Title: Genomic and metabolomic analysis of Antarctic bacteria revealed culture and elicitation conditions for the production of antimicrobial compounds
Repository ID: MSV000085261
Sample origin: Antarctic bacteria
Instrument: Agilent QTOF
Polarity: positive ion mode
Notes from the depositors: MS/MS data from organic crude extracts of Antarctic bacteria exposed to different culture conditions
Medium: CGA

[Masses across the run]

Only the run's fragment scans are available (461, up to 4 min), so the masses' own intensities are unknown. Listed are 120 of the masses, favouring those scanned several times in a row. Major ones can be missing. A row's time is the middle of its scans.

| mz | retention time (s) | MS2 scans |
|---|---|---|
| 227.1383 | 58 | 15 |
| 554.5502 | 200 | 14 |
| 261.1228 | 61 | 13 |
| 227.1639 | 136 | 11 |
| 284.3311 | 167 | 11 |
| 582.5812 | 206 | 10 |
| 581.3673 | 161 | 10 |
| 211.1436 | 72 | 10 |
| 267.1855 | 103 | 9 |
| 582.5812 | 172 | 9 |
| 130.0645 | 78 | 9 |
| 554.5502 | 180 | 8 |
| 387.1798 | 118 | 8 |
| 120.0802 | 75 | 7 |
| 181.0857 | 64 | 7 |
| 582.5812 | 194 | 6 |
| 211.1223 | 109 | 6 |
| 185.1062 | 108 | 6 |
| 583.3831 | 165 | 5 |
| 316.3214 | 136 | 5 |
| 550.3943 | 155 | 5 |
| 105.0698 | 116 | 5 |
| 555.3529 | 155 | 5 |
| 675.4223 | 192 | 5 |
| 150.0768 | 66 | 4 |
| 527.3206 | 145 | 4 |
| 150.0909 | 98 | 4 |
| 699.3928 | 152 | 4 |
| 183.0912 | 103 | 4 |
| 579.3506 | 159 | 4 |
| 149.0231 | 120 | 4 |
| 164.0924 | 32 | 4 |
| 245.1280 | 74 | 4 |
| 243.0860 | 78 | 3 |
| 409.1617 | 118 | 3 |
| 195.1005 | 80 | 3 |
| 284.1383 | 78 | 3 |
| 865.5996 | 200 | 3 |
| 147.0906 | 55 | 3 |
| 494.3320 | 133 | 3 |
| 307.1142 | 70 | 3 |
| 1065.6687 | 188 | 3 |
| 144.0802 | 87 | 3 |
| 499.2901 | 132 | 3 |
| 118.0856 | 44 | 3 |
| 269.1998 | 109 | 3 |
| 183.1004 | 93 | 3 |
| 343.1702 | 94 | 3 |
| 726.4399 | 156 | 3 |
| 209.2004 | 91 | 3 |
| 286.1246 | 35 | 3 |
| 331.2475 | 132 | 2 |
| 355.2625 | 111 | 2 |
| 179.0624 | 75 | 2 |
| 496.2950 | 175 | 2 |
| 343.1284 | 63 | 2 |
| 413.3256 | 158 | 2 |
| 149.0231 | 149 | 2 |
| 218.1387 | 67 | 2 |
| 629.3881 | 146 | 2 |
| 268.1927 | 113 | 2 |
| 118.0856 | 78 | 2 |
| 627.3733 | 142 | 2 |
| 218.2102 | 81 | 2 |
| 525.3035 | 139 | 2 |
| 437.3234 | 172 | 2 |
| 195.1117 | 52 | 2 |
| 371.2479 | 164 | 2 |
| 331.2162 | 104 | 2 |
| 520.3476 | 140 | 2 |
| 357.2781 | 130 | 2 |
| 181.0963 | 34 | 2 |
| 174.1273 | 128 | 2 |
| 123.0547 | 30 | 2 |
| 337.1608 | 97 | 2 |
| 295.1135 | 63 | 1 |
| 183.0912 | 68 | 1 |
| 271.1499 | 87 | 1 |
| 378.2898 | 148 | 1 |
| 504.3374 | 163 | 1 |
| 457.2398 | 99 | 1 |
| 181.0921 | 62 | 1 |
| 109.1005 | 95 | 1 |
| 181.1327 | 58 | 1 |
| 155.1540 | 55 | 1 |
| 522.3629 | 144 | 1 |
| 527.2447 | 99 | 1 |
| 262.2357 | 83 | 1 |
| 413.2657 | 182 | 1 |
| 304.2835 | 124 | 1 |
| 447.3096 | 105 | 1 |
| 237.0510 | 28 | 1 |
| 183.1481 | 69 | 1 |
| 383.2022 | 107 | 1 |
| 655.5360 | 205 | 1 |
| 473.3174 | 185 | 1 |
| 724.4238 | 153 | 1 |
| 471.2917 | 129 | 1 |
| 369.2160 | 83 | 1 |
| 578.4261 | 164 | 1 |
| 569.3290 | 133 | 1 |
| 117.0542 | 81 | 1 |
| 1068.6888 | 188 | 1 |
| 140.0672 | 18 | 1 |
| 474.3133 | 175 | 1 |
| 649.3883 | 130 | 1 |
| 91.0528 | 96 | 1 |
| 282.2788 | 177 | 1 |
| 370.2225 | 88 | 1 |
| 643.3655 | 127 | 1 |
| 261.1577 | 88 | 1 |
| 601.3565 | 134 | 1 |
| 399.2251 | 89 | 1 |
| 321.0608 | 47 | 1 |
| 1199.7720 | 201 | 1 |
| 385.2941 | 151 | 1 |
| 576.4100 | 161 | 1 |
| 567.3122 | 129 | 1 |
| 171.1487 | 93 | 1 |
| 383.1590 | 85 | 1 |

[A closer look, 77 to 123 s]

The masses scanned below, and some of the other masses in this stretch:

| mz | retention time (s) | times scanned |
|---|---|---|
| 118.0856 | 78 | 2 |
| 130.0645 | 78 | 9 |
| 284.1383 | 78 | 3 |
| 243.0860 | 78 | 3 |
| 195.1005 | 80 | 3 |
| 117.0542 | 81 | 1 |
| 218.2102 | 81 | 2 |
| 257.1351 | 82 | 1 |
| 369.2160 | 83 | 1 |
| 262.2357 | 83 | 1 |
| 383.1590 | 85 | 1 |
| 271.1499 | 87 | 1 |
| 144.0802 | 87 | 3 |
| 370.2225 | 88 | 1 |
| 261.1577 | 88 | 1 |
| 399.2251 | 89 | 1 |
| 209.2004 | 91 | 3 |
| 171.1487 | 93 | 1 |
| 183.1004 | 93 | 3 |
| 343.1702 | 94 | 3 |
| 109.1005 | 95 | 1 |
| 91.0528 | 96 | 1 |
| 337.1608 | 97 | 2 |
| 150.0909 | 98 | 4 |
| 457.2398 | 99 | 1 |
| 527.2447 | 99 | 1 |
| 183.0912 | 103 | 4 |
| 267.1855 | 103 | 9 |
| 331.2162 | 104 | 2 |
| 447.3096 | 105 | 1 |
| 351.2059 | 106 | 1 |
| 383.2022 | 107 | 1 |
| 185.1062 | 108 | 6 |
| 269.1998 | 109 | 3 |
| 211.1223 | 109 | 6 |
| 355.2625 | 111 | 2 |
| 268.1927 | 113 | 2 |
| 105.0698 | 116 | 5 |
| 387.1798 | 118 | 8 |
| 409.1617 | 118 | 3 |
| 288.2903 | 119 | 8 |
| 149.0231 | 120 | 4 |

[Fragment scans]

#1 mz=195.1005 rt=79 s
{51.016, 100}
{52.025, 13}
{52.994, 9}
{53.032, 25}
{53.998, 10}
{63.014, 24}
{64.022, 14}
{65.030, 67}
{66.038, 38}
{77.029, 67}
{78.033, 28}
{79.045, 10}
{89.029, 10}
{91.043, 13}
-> Composition C11H15O3+; not identified further. A better scan would help confirm this. Much of the strong signal is not assigned to this ion.

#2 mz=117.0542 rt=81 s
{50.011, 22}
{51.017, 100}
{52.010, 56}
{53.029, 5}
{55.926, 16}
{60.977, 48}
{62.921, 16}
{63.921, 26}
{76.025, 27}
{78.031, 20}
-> Ion C5H9O3+, likely [M+H]+ of C5H8O3; structure open. Much of the strong signal is not assigned to this ion.

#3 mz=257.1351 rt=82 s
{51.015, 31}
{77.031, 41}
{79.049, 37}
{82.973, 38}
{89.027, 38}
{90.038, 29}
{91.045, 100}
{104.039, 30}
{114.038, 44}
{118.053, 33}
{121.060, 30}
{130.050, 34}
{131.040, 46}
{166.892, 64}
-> Not annotated.

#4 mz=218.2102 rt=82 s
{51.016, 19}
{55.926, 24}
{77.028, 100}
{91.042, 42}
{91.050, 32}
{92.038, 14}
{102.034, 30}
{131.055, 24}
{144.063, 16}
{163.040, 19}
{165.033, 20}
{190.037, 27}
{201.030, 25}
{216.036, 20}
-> Tentative composition C12H28NO2+. A better scan would help confirm this. Much of the strong signal is not assigned to this ion.

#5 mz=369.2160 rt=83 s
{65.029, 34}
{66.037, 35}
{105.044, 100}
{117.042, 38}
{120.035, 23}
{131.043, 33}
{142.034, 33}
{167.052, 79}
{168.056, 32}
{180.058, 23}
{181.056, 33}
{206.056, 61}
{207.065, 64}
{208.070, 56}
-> Tentative composition C22H29N2O3+. A better scan would help confirm this. Much of the strong signal is not assigned to this ion.

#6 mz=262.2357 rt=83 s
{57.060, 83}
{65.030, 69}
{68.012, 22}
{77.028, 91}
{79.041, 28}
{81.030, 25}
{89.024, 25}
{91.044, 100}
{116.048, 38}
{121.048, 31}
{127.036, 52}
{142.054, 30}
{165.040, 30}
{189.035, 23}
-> Tentative composition C14H32NO3+. A better scan would help confirm this. Much of the strong signal is not assigned to this ion.

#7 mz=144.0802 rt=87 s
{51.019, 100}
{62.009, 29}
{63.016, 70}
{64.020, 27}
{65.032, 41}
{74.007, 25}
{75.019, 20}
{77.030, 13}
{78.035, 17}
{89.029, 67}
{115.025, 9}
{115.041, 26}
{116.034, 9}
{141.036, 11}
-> Composition C10H10N+; not identified further. A better scan would help confirm this. Much of the strong signal is not assigned to this ion.

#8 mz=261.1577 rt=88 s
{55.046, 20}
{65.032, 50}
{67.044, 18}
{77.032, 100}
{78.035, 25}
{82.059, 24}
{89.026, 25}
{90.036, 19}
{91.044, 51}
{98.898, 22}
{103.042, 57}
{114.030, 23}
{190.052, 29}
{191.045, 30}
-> Tentative composition C15H21N2O2+. A better scan would help confirm this. Much of the strong signal is not assigned to this ion.

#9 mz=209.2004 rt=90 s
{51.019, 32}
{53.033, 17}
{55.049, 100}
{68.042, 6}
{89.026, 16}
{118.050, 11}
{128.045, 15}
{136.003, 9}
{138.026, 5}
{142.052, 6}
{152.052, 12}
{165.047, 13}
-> Tentative composition C13H25N2+. A better scan would help confirm this. Much of the strong signal is not assigned to this ion.

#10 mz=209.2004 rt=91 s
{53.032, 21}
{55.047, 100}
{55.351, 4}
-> Tentative composition C13H25N2+. A better scan would help confirm this. Much of the strong signal is not assigned to this ion.

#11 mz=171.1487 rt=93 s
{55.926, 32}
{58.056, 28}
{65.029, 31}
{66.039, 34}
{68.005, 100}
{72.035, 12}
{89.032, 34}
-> Composition C9H19N2O+; not identified further. A better scan would help confirm this. Much of the strong signal is not assigned to this ion.

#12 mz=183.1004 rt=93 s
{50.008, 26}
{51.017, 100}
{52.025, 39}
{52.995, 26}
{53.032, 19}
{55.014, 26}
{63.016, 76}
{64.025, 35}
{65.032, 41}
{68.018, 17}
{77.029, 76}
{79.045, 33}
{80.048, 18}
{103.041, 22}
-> Composition C10H15O3+; not identified further. A better scan would help confirm this. Much of the strong signal is not assigned to this ion.

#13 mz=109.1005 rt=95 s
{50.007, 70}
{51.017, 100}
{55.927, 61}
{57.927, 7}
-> Tentative composition C8H13+. Possibly formed in the source. Much of the strong signal is not assigned to this ion.

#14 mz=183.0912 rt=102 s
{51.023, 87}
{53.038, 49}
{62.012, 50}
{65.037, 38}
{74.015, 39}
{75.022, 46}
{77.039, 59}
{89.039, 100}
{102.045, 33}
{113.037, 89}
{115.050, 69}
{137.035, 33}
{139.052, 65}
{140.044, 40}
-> Ion C12H11N2+, likely [M+H]+ of C12H10N2; structure open.
Peak formulas, by exact mass:
- m/z 51.023 C4H3+
- m/z 53.038 C4H5+
- m/z 65.037 C5H5+
- m/z 77.039 C6H5+
- m/z 89.039 C7H5+ loss of C5H6N2
- m/z 113.037 C9H5+ loss of C3H6N2

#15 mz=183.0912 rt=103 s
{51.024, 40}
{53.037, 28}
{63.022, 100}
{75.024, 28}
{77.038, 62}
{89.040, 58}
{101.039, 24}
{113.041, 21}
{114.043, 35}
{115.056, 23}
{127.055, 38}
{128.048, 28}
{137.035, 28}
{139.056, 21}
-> Ion C12H11N2+, likely [M+H]+ of C12H10N2; structure open.
Peak formulas, by exact mass:
- m/z 51.024 C4H3+
- m/z 53.037 C4H5+
- m/z 63.022 C5H3+
- m/z 77.038 C6H5+
- m/z 89.040 C7H5+ loss of C5H6N2
- m/z 101.039 C8H5+ loss of C4H6N2
- m/z 127.055 C10H7+ loss of C2H4N2
- m/z 128.048 C9H6N+ loss of C3H5N
Candidates for C12H10N2 [M+H]+, with the chance of each:
- 5,10-dihydrophenazine, c1ccc2c(c1)Nc1ccccc1N2 0.07
- 9H-carbazol-3-amine, Nc1ccc2[nH]c3ccccc3c2c1 0.05
- not listed 0.88

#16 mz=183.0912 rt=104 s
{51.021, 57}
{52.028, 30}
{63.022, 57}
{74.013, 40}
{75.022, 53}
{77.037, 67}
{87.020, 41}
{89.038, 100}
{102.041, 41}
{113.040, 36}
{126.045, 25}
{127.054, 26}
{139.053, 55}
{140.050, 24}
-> Ion C12H11N2+, likely [M+H]+ of C12H10N2; structure open.
Peak formulas, by exact mass:
- m/z 51.021 C4H3+
- m/z 63.022 C5H3+
- m/z 77.037 C6H5+
- m/z 89.038 C7H5+ loss of C5H6N2
- m/z 113.040 C9H5+ loss of C3H6N2
- m/z 127.054 C10H7+ loss of C2H4N2
- m/z 139.053 C11H7+ loss of CH4N2
- m/z 140.050 C10H6N+ loss of C2H5N
Candidates for C12H10N2 [M+H]+, with the chance of each:
- 5,10-dihydrophenazine, c1ccc2c(c1)Nc1ccccc1N2 0.07
- 9H-carbazol-3-amine, Nc1ccc2[nH]c3ccccc3c2c1 0.05
- not listed 0.88

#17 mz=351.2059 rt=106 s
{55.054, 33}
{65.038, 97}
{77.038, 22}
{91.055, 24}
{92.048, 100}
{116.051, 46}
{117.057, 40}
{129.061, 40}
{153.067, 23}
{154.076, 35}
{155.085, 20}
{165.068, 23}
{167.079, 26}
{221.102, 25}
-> Tentative composition C22H27N2O2+.
Peak formulas, by exact mass:
- m/z 55.054 C4H7+
- m/z 65.038 C5H5+
- m/z 77.038 C6H5+
- m/z 91.055 C7H7+
- m/z 92.048 C6H6N+
- m/z 116.051 C8H6N+
- m/z 155.085 C12H11+
- m/z 165.068 C13H9+
Candidates for C22H26N2O2 [M+H]+, with the chance of each:
- Cc1cccc(C(=O)N2CCC(O)(c3ccccc3)C3CCCCC32)n1 0.04
- CC=CCC(C(=O)O)C1CCN(Cc2cccnc2)C1c1ccccc1 0.04
- O=C(O)CCC=CCC1CCN(Cc2cccnc2)C1c1ccccc1 0.03
- not listed 0.89

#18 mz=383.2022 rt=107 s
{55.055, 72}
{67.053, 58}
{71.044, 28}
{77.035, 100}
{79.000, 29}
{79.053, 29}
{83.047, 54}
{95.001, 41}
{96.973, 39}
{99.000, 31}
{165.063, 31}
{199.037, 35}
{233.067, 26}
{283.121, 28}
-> By mass alone: 55.055 C4H7+.

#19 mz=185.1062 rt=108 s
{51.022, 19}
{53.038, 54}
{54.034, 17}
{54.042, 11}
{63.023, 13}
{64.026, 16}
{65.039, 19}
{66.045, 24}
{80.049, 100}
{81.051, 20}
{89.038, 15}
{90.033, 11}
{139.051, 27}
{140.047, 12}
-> Ion C12H13N2+, likely [M+H]+ of C12H12N2; structure open.
Peak formulas, by exact mass:
- m/z 51.022 C4H3+
- m/z 53.038 C4H5+
- m/z 54.034 C3H4N+
- m/z 63.023 C5H3+
- m/z 65.039 C5H5+
- m/z 80.049 C5H6N+
- m/z 89.038 C7H5+ loss of C5H8N2
- m/z 90.033 C6H4N+ loss of C6H9N

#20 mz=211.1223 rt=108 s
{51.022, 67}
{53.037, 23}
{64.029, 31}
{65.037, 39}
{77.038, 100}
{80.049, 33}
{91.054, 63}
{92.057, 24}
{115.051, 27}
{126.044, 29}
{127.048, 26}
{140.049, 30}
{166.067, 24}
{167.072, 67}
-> Ion C14H15N2+, likely [M+H]+ of C14H14N2; structure open.
Peak formulas, by exact mass:
- m/z 51.022 C4H3+
- m/z 53.037 C4H5+
- m/z 65.037 C5H5+
- m/z 77.038 C6H5+
- m/z 80.049 C5H6N+
- m/z 91.054 C7H7+
- m/z 140.049 C10H6N+ loss of C4H9N
Candidates for C14H14N2 [M+H]+, with the chance of each:
- N,N-diphenylaziridin-1-amine, c1ccc(N(c2ccccc2)N2CC2)cc1 0.07
- 2-ethenyl-1,1-diphenylhydrazine, C=CNN(c1ccccc1)c1ccccc1 0.05
- not listed 0.88

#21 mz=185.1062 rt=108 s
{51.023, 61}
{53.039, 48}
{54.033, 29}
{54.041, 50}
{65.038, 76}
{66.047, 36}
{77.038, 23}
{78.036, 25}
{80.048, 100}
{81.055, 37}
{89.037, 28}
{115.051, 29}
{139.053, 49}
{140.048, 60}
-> Ion C12H13N2+, likely [M+H]+ of C12H12N2; structure open.
Peak formulas, by exact mass:
- m/z 51.023 C4H3+
- m/z 53.039 C4H5+
- m/z 54.033 C3H4N+
- m/z 65.038 C5H5+
- m/z 77.038 C6H5+
- m/z 80.048 C5H6N+
- m/z 89.037 C7H5+ loss of C5H8N2
- m/z 139.053 C11H7+ loss of CH6N2
- m/z 140.048 C10H6N+ loss of C2H7N

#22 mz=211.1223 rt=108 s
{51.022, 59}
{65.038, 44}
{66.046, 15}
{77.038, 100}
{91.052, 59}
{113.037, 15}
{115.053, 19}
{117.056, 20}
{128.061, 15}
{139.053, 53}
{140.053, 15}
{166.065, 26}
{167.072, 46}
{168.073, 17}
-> Ion C14H15N2+, likely [M+H]+ of C14H14N2; structure open.
Peak formulas, by exact mass:
- m/z 51.022 C4H3+
- m/z 65.038 C5H5+
- m/z 77.038 C6H5+
- m/z 91.052 C7H7+
- m/z 113.037 C9H5+ loss of C5H10N2
- m/z 115.053 C9H7+ loss of C5H8N2
- m/z 139.053 C11H7+ loss of C3H8N2
- m/z 166.065 C12H8N+ loss of C2H7N
Candidates for C14H14N2 [M+H]+, with the chance of each:
- N,N-diphenylaziridin-1-amine, c1ccc(N(c2ccccc2)N2CC2)cc1 0.07
- 2-ethenyl-1,1-diphenylhydrazine, C=CNN(c1ccccc1)c1ccccc1 0.05
- not listed 0.88

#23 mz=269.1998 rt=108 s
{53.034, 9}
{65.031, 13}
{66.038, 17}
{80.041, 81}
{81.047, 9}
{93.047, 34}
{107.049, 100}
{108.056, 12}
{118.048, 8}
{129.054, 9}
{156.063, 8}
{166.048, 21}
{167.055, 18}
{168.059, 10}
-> Composition C18H25N2+; not identified further. A better scan would help confirm this. Much of the strong signal is not assigned to this ion.

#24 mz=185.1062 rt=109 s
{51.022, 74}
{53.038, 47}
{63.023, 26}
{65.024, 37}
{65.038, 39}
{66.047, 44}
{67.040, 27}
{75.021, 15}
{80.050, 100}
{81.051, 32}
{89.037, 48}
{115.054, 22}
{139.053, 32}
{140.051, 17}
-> Ion C12H13N2+, likely [M+H]+ of C12H12N2; structure open.
Peak formulas, by exact mass:
- m/z 51.022 C4H3+
- m/z 53.038 C4H5+
- m/z 63.023 C5H3+
- m/z 65.038 C5H5+
- m/z 80.050 C5H6N+
- m/z 115.054 C9H7+ loss of C3H6N2
- m/z 139.053 C11H7+ loss of CH6N2

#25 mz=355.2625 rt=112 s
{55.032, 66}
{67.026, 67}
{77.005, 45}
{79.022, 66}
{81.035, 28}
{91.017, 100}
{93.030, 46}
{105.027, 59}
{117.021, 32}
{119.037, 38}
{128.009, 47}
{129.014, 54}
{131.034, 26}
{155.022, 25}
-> Tentative composition C24H35O2+. Another ion of the same compound would help confirm this. Much of the strong signal is not assigned to this ion.

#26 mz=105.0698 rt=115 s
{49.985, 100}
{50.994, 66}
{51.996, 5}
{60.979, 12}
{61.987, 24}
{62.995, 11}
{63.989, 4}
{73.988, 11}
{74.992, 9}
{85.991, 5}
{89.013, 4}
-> Tentative composition C8H9+. Much of the strong signal is not assigned to this ion.

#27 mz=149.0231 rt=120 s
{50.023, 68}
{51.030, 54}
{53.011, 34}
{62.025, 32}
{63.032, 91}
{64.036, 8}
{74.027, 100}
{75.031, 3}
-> Tentative composition C8H5O3+. Much of the strong signal is not assigned to this ion.

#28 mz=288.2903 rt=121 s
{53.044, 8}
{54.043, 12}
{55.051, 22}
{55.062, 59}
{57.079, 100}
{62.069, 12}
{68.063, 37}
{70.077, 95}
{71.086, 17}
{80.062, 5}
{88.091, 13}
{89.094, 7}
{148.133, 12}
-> Composition C17H38NO2+; not identified further. A better scan would help confirm this. Much of the strong signal is not assigned to this ion.

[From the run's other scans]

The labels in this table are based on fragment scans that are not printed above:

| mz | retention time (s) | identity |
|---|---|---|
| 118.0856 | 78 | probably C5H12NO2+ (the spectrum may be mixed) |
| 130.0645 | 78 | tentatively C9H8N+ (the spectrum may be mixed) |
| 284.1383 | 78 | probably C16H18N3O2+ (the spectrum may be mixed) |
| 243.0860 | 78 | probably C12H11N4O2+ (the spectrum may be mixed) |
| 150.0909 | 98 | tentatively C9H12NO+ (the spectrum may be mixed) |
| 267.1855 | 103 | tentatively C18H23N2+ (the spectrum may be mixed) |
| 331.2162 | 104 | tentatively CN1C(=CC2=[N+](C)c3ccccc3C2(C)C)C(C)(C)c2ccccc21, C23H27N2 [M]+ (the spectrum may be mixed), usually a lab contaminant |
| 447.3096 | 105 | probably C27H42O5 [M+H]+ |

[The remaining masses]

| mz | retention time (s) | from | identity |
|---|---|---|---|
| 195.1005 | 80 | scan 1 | probably C11H15O3+ (the spectrum may be mixed) |
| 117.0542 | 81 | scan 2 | probably C5H8O3 [M+H]+ (the spectrum may be mixed) |
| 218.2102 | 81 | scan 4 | tentatively C12H28NO2+ (the spectrum may be mixed) |
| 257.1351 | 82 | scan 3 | unlabelled |
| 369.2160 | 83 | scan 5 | tentatively C22H29N2O3+ (the spectrum may be mixed) |
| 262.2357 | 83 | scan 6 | tentatively C14H32NO3+ (the spectrum may be mixed) |
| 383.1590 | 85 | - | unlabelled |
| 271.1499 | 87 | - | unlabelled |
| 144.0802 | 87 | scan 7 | probably C10H10N+ (the spectrum may be mixed) |
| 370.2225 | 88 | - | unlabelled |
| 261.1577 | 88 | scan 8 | tentatively C15H21N2O2+ (the spectrum may be mixed) |
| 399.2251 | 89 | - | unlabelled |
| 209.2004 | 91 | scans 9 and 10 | tentatively C13H25N2+ (the spectrum may be mixed) |
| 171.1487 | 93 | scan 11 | probably C9H19N2O+ (the spectrum may be mixed) |
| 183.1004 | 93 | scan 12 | probably C10H15O3+ (the spectrum may be mixed) |
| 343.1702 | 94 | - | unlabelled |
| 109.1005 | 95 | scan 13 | tentatively C8H13+ (the spectrum may be mixed) |
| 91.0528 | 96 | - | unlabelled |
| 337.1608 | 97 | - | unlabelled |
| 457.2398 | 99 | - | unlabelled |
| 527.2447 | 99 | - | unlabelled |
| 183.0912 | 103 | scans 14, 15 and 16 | probably C12H10N2 [M+H]+ |
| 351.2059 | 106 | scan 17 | tentatively C22H27N2O2+ |
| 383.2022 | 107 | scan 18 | unlabelled |
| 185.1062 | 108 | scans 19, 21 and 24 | probably C12H12N2 [M+H]+ |
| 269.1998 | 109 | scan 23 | probably C18H25N2+ (the spectrum may be mixed) |
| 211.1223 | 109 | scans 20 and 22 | probably C14H14N2 [M+H]+ |
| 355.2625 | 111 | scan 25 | tentatively C24H35O2+ (the spectrum may be mixed) |
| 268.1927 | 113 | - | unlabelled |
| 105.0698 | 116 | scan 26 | tentatively C8H9+ (the spectrum may be mixed) |
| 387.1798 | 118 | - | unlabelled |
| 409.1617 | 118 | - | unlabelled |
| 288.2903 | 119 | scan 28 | probably C17H38NO2+ (the spectrum may be mixed) |
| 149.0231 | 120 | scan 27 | tentatively C8H5O3+ (the spectrum may be mixed) |